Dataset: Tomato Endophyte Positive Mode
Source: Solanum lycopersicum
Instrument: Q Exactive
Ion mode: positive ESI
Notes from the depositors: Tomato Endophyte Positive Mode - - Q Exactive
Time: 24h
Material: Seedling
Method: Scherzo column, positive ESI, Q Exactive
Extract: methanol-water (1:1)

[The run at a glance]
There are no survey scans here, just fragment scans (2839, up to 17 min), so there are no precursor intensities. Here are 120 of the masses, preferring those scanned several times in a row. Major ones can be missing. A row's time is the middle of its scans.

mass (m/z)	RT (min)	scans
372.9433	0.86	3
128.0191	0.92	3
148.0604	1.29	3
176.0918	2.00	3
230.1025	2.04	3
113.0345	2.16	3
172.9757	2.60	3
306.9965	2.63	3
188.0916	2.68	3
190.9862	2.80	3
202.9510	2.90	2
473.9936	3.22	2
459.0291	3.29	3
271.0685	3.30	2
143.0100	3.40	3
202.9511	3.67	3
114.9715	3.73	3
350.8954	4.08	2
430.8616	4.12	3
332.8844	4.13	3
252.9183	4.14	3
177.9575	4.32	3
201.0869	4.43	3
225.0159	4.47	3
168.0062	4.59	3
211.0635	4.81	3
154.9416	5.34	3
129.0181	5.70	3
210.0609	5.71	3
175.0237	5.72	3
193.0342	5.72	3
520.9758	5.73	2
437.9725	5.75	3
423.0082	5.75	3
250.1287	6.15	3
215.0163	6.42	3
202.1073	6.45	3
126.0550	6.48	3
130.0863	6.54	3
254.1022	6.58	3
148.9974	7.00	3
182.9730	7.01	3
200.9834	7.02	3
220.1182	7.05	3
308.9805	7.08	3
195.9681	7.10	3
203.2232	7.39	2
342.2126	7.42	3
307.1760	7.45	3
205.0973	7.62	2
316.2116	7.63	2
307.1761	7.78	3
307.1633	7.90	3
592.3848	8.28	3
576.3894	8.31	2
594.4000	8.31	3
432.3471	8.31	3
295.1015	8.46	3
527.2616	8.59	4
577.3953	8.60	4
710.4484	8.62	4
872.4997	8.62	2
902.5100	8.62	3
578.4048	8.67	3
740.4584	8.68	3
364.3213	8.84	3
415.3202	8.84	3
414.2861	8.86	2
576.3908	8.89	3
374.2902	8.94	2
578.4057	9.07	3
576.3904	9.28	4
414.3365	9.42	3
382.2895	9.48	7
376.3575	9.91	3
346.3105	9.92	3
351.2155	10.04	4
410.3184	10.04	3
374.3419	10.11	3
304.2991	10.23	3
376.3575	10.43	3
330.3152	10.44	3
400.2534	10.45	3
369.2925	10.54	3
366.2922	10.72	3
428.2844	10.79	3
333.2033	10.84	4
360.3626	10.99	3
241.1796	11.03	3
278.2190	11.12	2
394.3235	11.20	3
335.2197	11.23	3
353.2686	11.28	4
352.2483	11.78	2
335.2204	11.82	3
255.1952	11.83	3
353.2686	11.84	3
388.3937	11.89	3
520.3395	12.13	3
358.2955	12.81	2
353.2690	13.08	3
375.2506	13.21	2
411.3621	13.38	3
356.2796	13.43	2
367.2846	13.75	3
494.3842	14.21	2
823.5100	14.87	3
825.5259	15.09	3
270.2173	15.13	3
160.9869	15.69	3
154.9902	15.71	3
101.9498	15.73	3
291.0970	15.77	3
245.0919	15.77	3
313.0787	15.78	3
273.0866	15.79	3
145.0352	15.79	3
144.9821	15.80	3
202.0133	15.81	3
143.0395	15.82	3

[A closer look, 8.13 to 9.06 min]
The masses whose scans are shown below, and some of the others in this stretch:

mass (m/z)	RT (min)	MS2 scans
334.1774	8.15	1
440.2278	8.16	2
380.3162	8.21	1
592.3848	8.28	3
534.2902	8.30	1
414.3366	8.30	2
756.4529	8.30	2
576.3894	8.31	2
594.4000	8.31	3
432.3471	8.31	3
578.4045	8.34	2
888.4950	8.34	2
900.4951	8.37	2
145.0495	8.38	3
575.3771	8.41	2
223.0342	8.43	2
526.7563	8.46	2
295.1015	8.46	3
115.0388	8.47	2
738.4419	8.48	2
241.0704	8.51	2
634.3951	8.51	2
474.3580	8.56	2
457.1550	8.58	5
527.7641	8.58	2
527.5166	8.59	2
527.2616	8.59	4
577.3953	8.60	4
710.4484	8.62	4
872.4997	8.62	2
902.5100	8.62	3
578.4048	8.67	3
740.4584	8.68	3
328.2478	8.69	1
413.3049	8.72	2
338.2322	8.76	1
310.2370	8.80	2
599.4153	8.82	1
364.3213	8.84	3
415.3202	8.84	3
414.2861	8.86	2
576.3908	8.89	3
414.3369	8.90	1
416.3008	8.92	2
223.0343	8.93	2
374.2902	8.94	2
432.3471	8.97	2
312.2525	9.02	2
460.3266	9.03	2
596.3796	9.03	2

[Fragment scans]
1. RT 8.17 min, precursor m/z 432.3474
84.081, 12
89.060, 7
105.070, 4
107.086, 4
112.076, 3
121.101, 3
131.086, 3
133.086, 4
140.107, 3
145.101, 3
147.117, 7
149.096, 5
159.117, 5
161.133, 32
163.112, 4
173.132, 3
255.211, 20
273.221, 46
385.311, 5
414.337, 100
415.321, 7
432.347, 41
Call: C27H46NO3+; most likely C27H45NO3 as [M+H]+. No structure assigned. Estimated probability 0.98. Likely class: Steroids and steroid derivatives.
Peak formulas, by exact mass: 84.081 C5H10N+; 147.117 C11H15+; 149.096 C10H13O+; 159.117 C12H15+; 161.133 C12H17+; 255.211 C19H27+ (C8H19NO3 lost); 273.221 C19H29O+ (C8H17NO2 lost); 385.311 C26H41O2+ (CH5NO lost); 414.337 C27H44NO2+ (H2O lost); 415.321 C27H43O3+ (NH3 lost); 432.347 C27H46NO3+ (precursor)
Chance of each structure for C27H45NO3 [M+H]+: CC1CNC2(OC3CC4C5CCC6CC(O)CCC6(C)C5CCC4(C)C3C2C)C(O)C1 (0.10); other (0.90)

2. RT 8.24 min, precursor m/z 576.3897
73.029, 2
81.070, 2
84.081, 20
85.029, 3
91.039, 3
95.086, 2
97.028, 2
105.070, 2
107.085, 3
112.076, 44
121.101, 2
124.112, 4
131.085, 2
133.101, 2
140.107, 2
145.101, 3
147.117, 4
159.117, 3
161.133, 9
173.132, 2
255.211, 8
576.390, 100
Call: Tentative composition C33H54NO7+. Estimated probability 0.76.
Peak formulas, by exact mass: 84.081 C5H10N+; 85.029 C4H5O2+; 91.039 C3H7O3+; 97.028 C5H5O2+; 105.070 C8H9+; 107.085 C8H11+; 112.076 C6H10NO+; 121.101 C9H13+; 124.112 C8H14N+; 131.085 C10H11+; 140.107 C8H14NO+; 145.101 C11H13+; 147.117 C11H15+; 159.117 C12H15+; 161.133 C12H17+; 173.132 C13H17+; 255.211 C19H27+; 576.390 C33H54NO7+ (precursor)

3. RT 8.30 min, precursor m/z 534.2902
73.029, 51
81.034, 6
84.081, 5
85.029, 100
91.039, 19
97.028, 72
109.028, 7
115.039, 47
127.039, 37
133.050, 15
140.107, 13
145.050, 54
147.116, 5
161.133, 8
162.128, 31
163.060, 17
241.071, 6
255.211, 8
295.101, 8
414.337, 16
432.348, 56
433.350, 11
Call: Composition C25H44NO11+; not identified further. Estimated probability 0.97.
Peak formulas, by exact mass: 73.029 C3H5O2+; 81.034 C5H5O+; 85.029 C4H5O2+; 91.039 C3H7O3+; 97.028 C5H5O2+; 109.028 C6H5O2+; 115.039 C5H7O3+; 127.039 C6H7O3+; 133.050 C5H9O4+; 145.050 C6H9O4+; 147.116 C11H15+; 161.133 C12H17+; 162.128 C11H16N+; 163.060 C6H11O5+; 241.071 C11H13O6+; 255.211 C19H27+

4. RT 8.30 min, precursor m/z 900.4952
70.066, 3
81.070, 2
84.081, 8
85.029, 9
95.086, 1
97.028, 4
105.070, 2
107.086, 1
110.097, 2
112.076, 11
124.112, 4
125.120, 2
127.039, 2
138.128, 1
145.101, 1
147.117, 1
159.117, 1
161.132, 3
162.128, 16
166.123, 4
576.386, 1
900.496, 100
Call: C45H74NO17+; most likely C45H73NO17 as [M+H]+. No structure assigned. Estimated probability 0.91.
Peak formulas, by exact mass: 70.066 C4H8N+; 81.070 C6H9+; 84.081 C5H10N+; 85.029 C4H5O2+; 95.086 C7H11+; 97.028 C5H5O2+; 105.070 C8H9+; 107.086 C8H11+; 110.097 C7H12N+; 112.076 C6H10NO+; 124.112 C8H14N+; 127.039 C6H7O3+; 138.128 C9H16N+; 145.101 C11H13+; 147.117 C11H15+; 159.117 C12H15+; 161.132 C12H17+; 162.128 C11H16N+; 166.123 C10H16NO+; 900.496 C45H74NO17+ (precursor)

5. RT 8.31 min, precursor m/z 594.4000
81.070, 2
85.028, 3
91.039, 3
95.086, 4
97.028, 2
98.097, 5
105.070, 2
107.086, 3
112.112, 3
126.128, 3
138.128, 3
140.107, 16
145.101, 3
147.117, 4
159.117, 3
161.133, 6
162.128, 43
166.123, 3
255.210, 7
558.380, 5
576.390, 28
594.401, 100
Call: Composition C33H56NO8+; not identified further. Estimated probability 1.00.
Peak formulas, by exact mass: 81.070 C6H9+; 85.028 C4H5O2+; 91.039 C3H7O3+; 95.086 C7H11+; 97.028 C5H5O2+; 98.097 C6H12N+; 105.070 C8H9+; 107.086 C8H11+; 112.112 C7H14N+; 126.128 C8H16N+; 138.128 C9H16N+; 140.107 C8H14NO+; 145.101 C11H13+; 147.117 C11H15+; 159.117 C12H15+; 161.133 C12H17+; 162.128 C11H16N+; 166.123 C10H16NO+; 255.210 C19H27+; 558.380 C33H52NO6+ (2 H2O lost); 576.390 C33H54NO7+ (H2O lost); 594.401 C33H56NO8+ (precursor)

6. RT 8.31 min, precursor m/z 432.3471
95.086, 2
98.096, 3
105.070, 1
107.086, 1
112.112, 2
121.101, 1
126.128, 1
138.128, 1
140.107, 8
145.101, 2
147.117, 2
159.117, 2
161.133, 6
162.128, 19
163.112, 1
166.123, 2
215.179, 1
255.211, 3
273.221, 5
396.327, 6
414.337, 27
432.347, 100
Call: Composition C27H46NO3+; not identified further. Estimated probability 1.00.
Peak formulas, by exact mass: 95.086 C7H11+; 98.096 C6H12N+; 107.086 C8H11+; 112.112 C7H14N+; 126.128 C8H16N+; 138.128 C9H16N+; 140.107 C8H14NO+; 145.101 C11H13+; 147.117 C11H15+; 159.117 C12H15+; 161.133 C12H17+; 162.128 C11H16N+; 166.123 C10H16NO+; 255.211 C19H27+ (C8H19NO3 lost); 273.221 C19H29O+ (C8H17NO2 lost); 396.327 C27H42NO+ (2 H2O lost); 414.337 C27H44NO2+ (H2O lost); 432.347 C27H46NO3+ (precursor)

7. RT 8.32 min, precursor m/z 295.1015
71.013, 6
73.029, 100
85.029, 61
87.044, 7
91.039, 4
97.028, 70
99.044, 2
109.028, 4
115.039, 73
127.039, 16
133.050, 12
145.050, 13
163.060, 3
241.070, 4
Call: Composition C11H19O9+; not identified further. Estimated probability 1.00.
Peak formulas, by exact mass: 71.013 C3H3O2+; 73.029 C3H5O2+; 85.029 C4H5O2+; 87.044 C4H7O2+; 97.028 C5H5O2+ (C6H14O7 lost); 115.039 C5H7O3+ (C6H12O6 lost); 127.039 C6H7O3+ (C5H12O6 lost); 133.050 C5H9O4+ (C6H10O5 lost); 145.050 C6H9O4+ (C5H10O5 lost)

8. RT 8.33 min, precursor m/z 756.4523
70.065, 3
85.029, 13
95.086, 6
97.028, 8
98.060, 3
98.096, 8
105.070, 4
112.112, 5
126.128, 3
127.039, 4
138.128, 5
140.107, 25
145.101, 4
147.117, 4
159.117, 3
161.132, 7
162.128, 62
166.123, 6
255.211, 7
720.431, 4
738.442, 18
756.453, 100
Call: C39H66NO13+; most likely C39H65NO13 as [M+H]+. No structure assigned. Estimated probability 0.99.
Peak formulas, by exact mass: 70.065 C4H8N+; 85.029 C4H5O2+; 95.086 C7H11+; 97.028 C5H5O2+; 98.060 C5H8NO+; 98.096 C6H12N+; 105.070 C8H9+; 112.112 C7H14N+; 126.128 C8H16N+; 127.039 C6H7O3+; 138.128 C9H16N+; 140.107 C8H14NO+; 145.101 C11H13+; 147.117 C11H15+; 159.117 C12H15+; 161.132 C12H17+; 162.128 C11H16N+; 166.123 C10H16NO+; 255.211 C19H27+; 720.431 C39H62NO11+ (2 H2O lost); 738.442 C39H64NO12+ (H2O lost); 756.453 C39H66NO13+ (precursor)

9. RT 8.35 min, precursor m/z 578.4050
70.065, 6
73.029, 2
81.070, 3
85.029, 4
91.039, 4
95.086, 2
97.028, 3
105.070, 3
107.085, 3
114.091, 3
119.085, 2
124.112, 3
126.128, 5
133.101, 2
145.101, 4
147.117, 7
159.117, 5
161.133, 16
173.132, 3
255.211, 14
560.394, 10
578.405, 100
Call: Composition C33H56NO7+; not identified further. Estimated probability 1.00.
Peak formulas, by exact mass: 70.065 C4H8N+; 73.029 C3H5O2+; 81.070 C6H9+; 85.029 C4H5O2+; 91.039 C3H7O3+; 95.086 C7H11+; 97.028 C5H5O2+; 105.070 C8H9+; 107.085 C8H11+; 114.091 C6H12NO+; 119.085 C9H11+; 124.112 C8H14N+; 126.128 C8H16N+; 133.101 C10H13+; 145.101 C11H13+; 147.117 C11H15+; 159.117 C12H15+; 161.133 C12H17+; 173.132 C13H17+; 255.211 C19H27+; 560.394 C33H54NO6+ (H2O lost); 578.405 C33H56NO7+ (precursor)

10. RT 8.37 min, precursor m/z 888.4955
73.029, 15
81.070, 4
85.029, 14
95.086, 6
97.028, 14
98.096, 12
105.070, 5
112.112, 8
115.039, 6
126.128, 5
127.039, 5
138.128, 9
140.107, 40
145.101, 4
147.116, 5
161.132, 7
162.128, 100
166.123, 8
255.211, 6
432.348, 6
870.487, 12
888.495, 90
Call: C44H74NO17+; most likely C44H73NO17 as [M+H]+. No structure assigned. Estimated probability 0.97.
Peak formulas, by exact mass: 73.029 C3H5O2+; 81.070 C6H9+; 85.029 C4H5O2+; 95.086 C7H11+; 97.028 C5H5O2+; 98.096 C6H12N+; 105.070 C8H9+; 112.112 C7H14N+; 115.039 C5H7O3+; 126.128 C8H16N+; 127.039 C6H7O3+; 138.128 C9H16N+; 140.107 C8H14NO+; 145.101 C11H13+; 147.116 C11H15+; 161.132 C12H17+; 162.128 C11H16N+; 166.123 C10H16NO+; 255.211 C19H27+; 432.348 C27H46NO3+; 870.487 C44H72NO16+ (H2O lost); 888.495 C44H74NO17+ (precursor)

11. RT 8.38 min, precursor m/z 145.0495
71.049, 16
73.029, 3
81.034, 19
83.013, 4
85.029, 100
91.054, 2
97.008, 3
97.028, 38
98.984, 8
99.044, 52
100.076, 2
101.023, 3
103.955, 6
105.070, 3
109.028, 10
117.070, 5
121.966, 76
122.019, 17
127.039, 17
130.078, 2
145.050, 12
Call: Composition C6H9O4+; not identified further. May be an in-source fragment. Estimated probability 1.00.
Peak formulas, by exact mass: 71.049 C4H7O+ (C2H2O3 lost); 81.034 C5H5O+ (CH2O2 + H2O lost); 83.013 C4H3O2+ (C2H6O2 lost); 85.029 C4H5O2+ (C2H4O2 lost); 97.028 C5H5O2+ (CH4O2 lost); 99.044 C5H7O2+ (CH2O2 lost); 109.028 C6H5O2+ (2 H2O lost); 127.039 C6H7O3+ (H2O lost); 145.050 C6H9O4+ (precursor)

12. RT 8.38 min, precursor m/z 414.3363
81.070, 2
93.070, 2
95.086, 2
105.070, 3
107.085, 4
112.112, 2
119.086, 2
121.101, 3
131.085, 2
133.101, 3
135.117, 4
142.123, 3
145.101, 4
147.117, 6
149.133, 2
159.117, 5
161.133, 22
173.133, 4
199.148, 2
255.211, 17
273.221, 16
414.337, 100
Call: This mass peaks at the same time as that of scan 1, and the two masses fit one molecule, C27H45NO3, as [M+H]+ there and [M+H-H2O]+ here. So this ion is probably C27H44NO2+.
Peak formulas, by exact mass: 81.070 C6H9+; 93.070 C7H9+; 95.086 C7H11+; 105.070 C8H9+; 107.085 C8H11+; 112.112 C7H14N+; 119.086 C9H11+; 121.101 C9H13+; 131.085 C10H11+; 133.101 C10H13+; 135.117 C10H15+; 142.123 C8H16NO+; 145.101 C11H13+; 147.117 C11H15+; 149.133 C11H17+; 159.117 C12H15+; 161.133 C12H17+; 173.133 C13H17+; 199.148 C15H19+; 255.211 C19H27+ (C8H17NO2 lost); 273.221 C19H29O+ (C8H15NO lost); 414.337 C27H44NO2+ (precursor)

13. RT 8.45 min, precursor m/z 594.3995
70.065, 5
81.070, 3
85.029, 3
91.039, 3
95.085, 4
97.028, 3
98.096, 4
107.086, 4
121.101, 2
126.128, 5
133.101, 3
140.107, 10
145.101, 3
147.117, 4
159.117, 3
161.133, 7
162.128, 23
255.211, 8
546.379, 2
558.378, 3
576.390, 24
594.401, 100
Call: C33H56NO8+; most likely C33H55NO8 as [M+H]+. No structure assigned. Estimated probability 0.97.
Peak formulas, by exact mass: 70.065 C4H8N+; 81.070 C6H9+; 85.029 C4H5O2+; 91.039 C3H7O3+; 95.085 C7H11+; 97.028 C5H5O2+; 98.096 C6H12N+; 107.086 C8H11+; 121.101 C9H13+; 126.128 C8H16N+; 133.101 C10H13+; 140.107 C8H14NO+; 145.101 C11H13+; 147.117 C11H15+; 159.117 C12H15+; 161.133 C12H17+; 162.128 C11H16N+; 255.211 C19H27+; 546.379 C32H52NO6+ (CH4O2 lost); 558.378 C33H52NO6+ (2 H2O lost); 576.390 C33H54NO7+ (H2O lost); 594.401 C33H56NO8+ (precursor)

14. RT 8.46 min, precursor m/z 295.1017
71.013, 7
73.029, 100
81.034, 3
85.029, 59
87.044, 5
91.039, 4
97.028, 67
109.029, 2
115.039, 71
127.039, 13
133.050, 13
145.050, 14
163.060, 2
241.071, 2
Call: Composition C11H19O9+; not identified further. Estimated probability 1.00.
Peak formulas, by exact mass: 71.013 C3H3O2+; 73.029 C3H5O2+; 85.029 C4H5O2+; 87.044 C4H7O2+; 97.028 C5H5O2+ (C6H14O7 lost); 115.039 C5H7O3+ (C6H12O6 lost); 127.039 C6H7O3+ (C5H12O6 lost); 133.050 C5H9O4+ (C6H10O5 lost); 145.050 C6H9O4+ (C5H10O5 lost)

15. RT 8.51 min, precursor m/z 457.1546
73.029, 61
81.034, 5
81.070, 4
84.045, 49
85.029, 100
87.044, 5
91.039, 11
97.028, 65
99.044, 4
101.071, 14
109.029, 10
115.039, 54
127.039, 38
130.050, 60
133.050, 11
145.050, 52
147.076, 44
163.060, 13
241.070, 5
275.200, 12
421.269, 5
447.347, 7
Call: Composition C17H29O14+; not identified further. Estimated probability 0.98. Likely class: Organooxygen compounds.
Peak formulas, by exact mass: 73.029 C3H5O2+; 81.034 C5H5O+; 85.029 C4H5O2+; 87.044 C4H7O2+; 91.039 C3H7O3+; 97.028 C5H5O2+; 99.044 C5H7O2+; 109.029 C6H5O2+; 115.039 C5H7O3+; 127.039 C6H7O3+; 133.050 C5H9O4+; 145.050 C6H9O4+; 163.060 C6H11O5+; 241.070 C11H13O6+

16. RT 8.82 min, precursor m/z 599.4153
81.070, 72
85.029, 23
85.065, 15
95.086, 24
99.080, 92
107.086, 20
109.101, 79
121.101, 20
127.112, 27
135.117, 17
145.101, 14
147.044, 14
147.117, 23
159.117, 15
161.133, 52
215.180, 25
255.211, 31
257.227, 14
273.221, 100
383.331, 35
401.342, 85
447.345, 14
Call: C33H59O9+; most likely C33H58O9 as [M+H]+. No structure assigned. Estimated probability 0.98.
Peak formulas, by exact mass: 81.070 C6H9+; 85.029 C4H5O2+; 85.065 C5H9O+; 95.086 C7H11+; 99.080 C6H11O+; 107.086 C8H11+; 109.101 C8H13+; 121.101 C9H13+; 127.112 C8H15O+; 135.117 C10H15+; 145.101 C11H13+; 147.044 C9H7O2+; 147.117 C11H15+; 159.117 C12H15+; 161.133 C12H17+; 215.180 C16H23+; 255.211 C19H27+; 257.227 C19H29+; 273.221 C19H29O+; 401.342 C27H45O2+ (C6H14O7 lost); 447.345 C28H47O4+ (C5H12O5 lost)
Chance of each structure for C33H58O9 [M+H]+: CC(CCC(O)C(C)C1C(O)CC2C3CCC4CC(O)CCC4(C)C3CCC21C)COC1OC(CO)C(O)C(O)C1O (in silico) (0.12); other (0.88)

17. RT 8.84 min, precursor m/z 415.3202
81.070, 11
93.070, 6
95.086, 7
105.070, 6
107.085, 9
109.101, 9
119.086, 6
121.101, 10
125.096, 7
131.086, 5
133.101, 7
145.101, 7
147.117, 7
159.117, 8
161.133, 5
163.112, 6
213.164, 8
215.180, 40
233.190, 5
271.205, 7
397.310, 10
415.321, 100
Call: Composition C27H43O3+; not identified further. Estimated probability 1.00.
Peak formulas, by exact mass: 81.070 C6H9+; 93.070 C7H9+; 95.086 C7H11+; 105.070 C8H9+; 107.085 C8H11+; 109.101 C8H13+; 119.086 C9H11+; 121.101 C9H13+; 125.096 C8H13O+; 131.086 C10H11+; 133.101 C10H13+; 145.101 C11H13+; 147.117 C11H15+; 159.117 C12H15+; 161.133 C12H17+; 163.112 C11H15O+; 213.164 C16H21+; 215.180 C16H23+; 233.190 C16H25O+ (C11H18O2 lost); 271.205 C19H27O+ (C8H16O2 lost); 397.310 C27H41O2+ (H2O lost); 415.321 C27H43O3+ (precursor)

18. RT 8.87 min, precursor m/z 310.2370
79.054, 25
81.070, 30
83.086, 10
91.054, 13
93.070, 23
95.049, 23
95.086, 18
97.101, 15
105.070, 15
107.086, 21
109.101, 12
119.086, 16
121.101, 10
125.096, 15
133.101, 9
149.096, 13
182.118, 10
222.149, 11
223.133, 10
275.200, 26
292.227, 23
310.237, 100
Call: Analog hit: FA 18:2;O3 | [M+H-H2O]+ | delta -0.9840 | +HN -O. That gives C18H32NO3+. The scaffold is a hypothesis.
Peak formulas, by exact mass: 79.054 C6H7+; 81.070 C6H9+; 83.086 C6H11+; 91.054 C7H7+; 93.070 C7H9+; 95.049 C6H7O+; 95.086 C7H11+; 97.101 C7H13+; 105.070 C8H9+; 107.086 C8H11+; 109.101 C8H13+; 119.086 C9H11+ (C9H21NO3 lost); 121.101 C9H13+ (C9H19NO3 lost); 125.096 C8H13O+ (C10H19NO2 lost); 133.101 C10H13+ (C8H19NO3 lost); 149.096 C10H13O+ (C8H19NO2 lost); 275.200 C18H27O2+ (H2O + NH3 lost); 292.227 C18H30NO2+ (H2O lost); 310.237 C18H32NO3+ (precursor)

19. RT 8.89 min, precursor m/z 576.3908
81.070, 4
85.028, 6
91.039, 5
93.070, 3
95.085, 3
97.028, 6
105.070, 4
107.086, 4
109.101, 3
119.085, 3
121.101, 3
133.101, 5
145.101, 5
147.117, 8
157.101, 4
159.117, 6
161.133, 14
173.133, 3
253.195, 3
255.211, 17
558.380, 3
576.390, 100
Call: C33H54NO7+; most likely C33H53NO7 as [M+H]+. No structure assigned. Estimated probability 0.91.
Peak formulas, by exact mass: 81.070 C6H9+; 85.028 C4H5O2+; 91.039 C3H7O3+; 93.070 C7H9+; 95.085 C7H11+; 97.028 C5H5O2+; 105.070 C8H9+; 107.086 C8H11+; 109.101 C8H13+; 119.085 C9H11+; 121.101 C9H13+; 133.101 C10H13+; 145.101 C11H13+; 147.117 C11H15+; 157.101 C12H13+; 159.117 C12H15+; 161.133 C12H17+; 173.133 C13H17+; 253.195 C19H25+; 255.211 C19H27+; 558.380 C33H52NO6+ (H2O lost); 576.390 C33H54NO7+ (precursor)

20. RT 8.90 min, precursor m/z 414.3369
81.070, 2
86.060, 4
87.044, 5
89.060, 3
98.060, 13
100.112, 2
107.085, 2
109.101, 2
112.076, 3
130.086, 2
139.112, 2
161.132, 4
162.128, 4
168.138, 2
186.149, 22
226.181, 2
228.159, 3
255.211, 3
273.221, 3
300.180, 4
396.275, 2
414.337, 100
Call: Tentative composition C27H44NO2+. Estimated probability 0.87.
Peak formulas, by exact mass: 81.070 C6H9+; 86.060 C4H8NO+; 87.044 C4H7O2+; 98.060 C5H8NO+; 100.112 C6H14N+; 107.085 C8H11+; 109.101 C8H13+; 112.076 C6H10NO+; 130.086 C6H12NO2+; 139.112 C9H15O+; 161.132 C12H17+; 162.128 C11H16N+; 168.138 C10H18NO+; 186.149 C10H20NO2+; 226.181 C13H24NO2+ (C14H20 lost); 255.211 C19H27+ (C8H17NO2 lost); 273.221 C19H29O+ (C8H15NO lost); 414.337 C27H44NO2+ (precursor)

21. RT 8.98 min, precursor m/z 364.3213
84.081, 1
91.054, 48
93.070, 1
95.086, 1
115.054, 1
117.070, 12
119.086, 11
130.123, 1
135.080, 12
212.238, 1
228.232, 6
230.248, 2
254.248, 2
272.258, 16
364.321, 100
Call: Composition C23H42NO2+; not identified further. Estimated probability 1.00.
Peak formulas, by exact mass: 91.054 C7H7+; 117.070 C9H9+; 119.086 C9H11+; 135.080 C9H11O+; 228.232 C14H30NO+ (C9H12O lost); 272.258 C16H34NO2+ (C7H8 lost); 364.321 C23H42NO2+ (precursor)

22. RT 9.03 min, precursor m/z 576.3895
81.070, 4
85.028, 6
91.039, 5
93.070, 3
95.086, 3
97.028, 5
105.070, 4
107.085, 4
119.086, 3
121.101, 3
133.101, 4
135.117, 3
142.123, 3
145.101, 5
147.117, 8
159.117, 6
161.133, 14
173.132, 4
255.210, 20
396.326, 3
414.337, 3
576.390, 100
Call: C33H54NO7+; most likely C33H53NO7 as [M+H]+. No structure assigned. Estimated probability 0.91. Likely class: Steroids and steroid derivatives.
Peak formulas, by exact mass: 81.070 C6H9+; 85.028 C4H5O2+; 91.039 C3H7O3+; 93.070 C7H9+; 95.086 C7H11+; 97.028 C5H5O2+; 105.070 C8H9+; 107.085 C8H11+; 119.086 C9H11+; 121.101 C9H13+; 133.101 C10H13+; 135.117 C10H15+; 142.123 C8H16NO+; 145.101 C11H13+; 147.117 C11H15+; 159.117 C12H15+; 161.133 C12H17+; 173.132 C13H17+; 255.210 C19H27+; 396.326 C27H42NO+ (C6H12O6 lost); 414.337 C27H44NO2+ (C6H10O5 lost); 576.390 C33H54NO7+ (precursor)

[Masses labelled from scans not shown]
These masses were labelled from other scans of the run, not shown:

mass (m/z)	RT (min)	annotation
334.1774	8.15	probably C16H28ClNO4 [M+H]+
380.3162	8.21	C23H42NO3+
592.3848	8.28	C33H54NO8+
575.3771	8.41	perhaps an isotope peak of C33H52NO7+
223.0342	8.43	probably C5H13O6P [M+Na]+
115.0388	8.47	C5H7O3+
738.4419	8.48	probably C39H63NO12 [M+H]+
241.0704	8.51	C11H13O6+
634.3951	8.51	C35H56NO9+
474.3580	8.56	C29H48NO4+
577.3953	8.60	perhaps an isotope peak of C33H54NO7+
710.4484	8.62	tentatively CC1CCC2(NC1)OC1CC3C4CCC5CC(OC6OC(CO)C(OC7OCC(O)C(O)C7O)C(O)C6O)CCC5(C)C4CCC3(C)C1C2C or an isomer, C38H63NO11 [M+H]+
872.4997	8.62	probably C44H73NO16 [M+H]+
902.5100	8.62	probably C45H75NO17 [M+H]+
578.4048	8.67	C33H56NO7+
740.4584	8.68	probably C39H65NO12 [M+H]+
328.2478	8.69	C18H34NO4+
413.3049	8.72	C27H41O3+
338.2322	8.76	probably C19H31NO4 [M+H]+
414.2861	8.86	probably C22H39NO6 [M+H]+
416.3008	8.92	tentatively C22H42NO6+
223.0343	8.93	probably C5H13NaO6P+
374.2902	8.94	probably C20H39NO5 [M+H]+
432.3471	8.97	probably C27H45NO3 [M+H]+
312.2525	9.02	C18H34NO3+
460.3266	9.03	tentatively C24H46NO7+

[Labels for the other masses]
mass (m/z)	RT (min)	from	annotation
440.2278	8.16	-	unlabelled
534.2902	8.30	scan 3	C25H44NO11+
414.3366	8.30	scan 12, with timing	probably [M+H-H2O]+ of the molecule that gives 432.3471 (C27H45NO3)
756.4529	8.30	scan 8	probably C39H65NO13 [M+H]+
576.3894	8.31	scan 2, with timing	probably [M+H-H2O]+ of the molecule that gives 594.4000 (C33H55NO8)
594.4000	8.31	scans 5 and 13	probably C33H55NO8 [M+H]+
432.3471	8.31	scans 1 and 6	probably C27H45NO3 [M+H]+
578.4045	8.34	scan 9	C33H56NO7+
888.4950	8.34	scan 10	probably C44H73NO17 [M+H]+
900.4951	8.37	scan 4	probably C45H73NO17 [M+H]+
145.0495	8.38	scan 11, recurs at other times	C6H9O4+ (perhaps background, or a peak's tail)
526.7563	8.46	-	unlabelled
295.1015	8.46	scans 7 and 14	C11H19O9+
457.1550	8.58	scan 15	C17H29O14+
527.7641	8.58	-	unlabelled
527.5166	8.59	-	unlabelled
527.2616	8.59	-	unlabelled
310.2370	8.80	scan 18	C18H32NO3+
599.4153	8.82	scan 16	probably C33H58O9 [M+H]+
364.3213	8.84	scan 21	C23H42NO2+
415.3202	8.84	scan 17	C27H43O3+
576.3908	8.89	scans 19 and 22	probably C33H53NO7 [M+H]+
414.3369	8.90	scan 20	tentatively C27H44NO2+
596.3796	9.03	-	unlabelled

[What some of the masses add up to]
- At 8.31 min, 2 masses probably come from one molecule, C33H55NO8: 594.4000 [M+H]+ and 576.3894 [M+H-H2O]+.
- At 8.31 min, 2 masses probably come from one molecule, C27H45NO3: 432.3471 [M+H]+ and 414.3366 [M+H-H2O]+.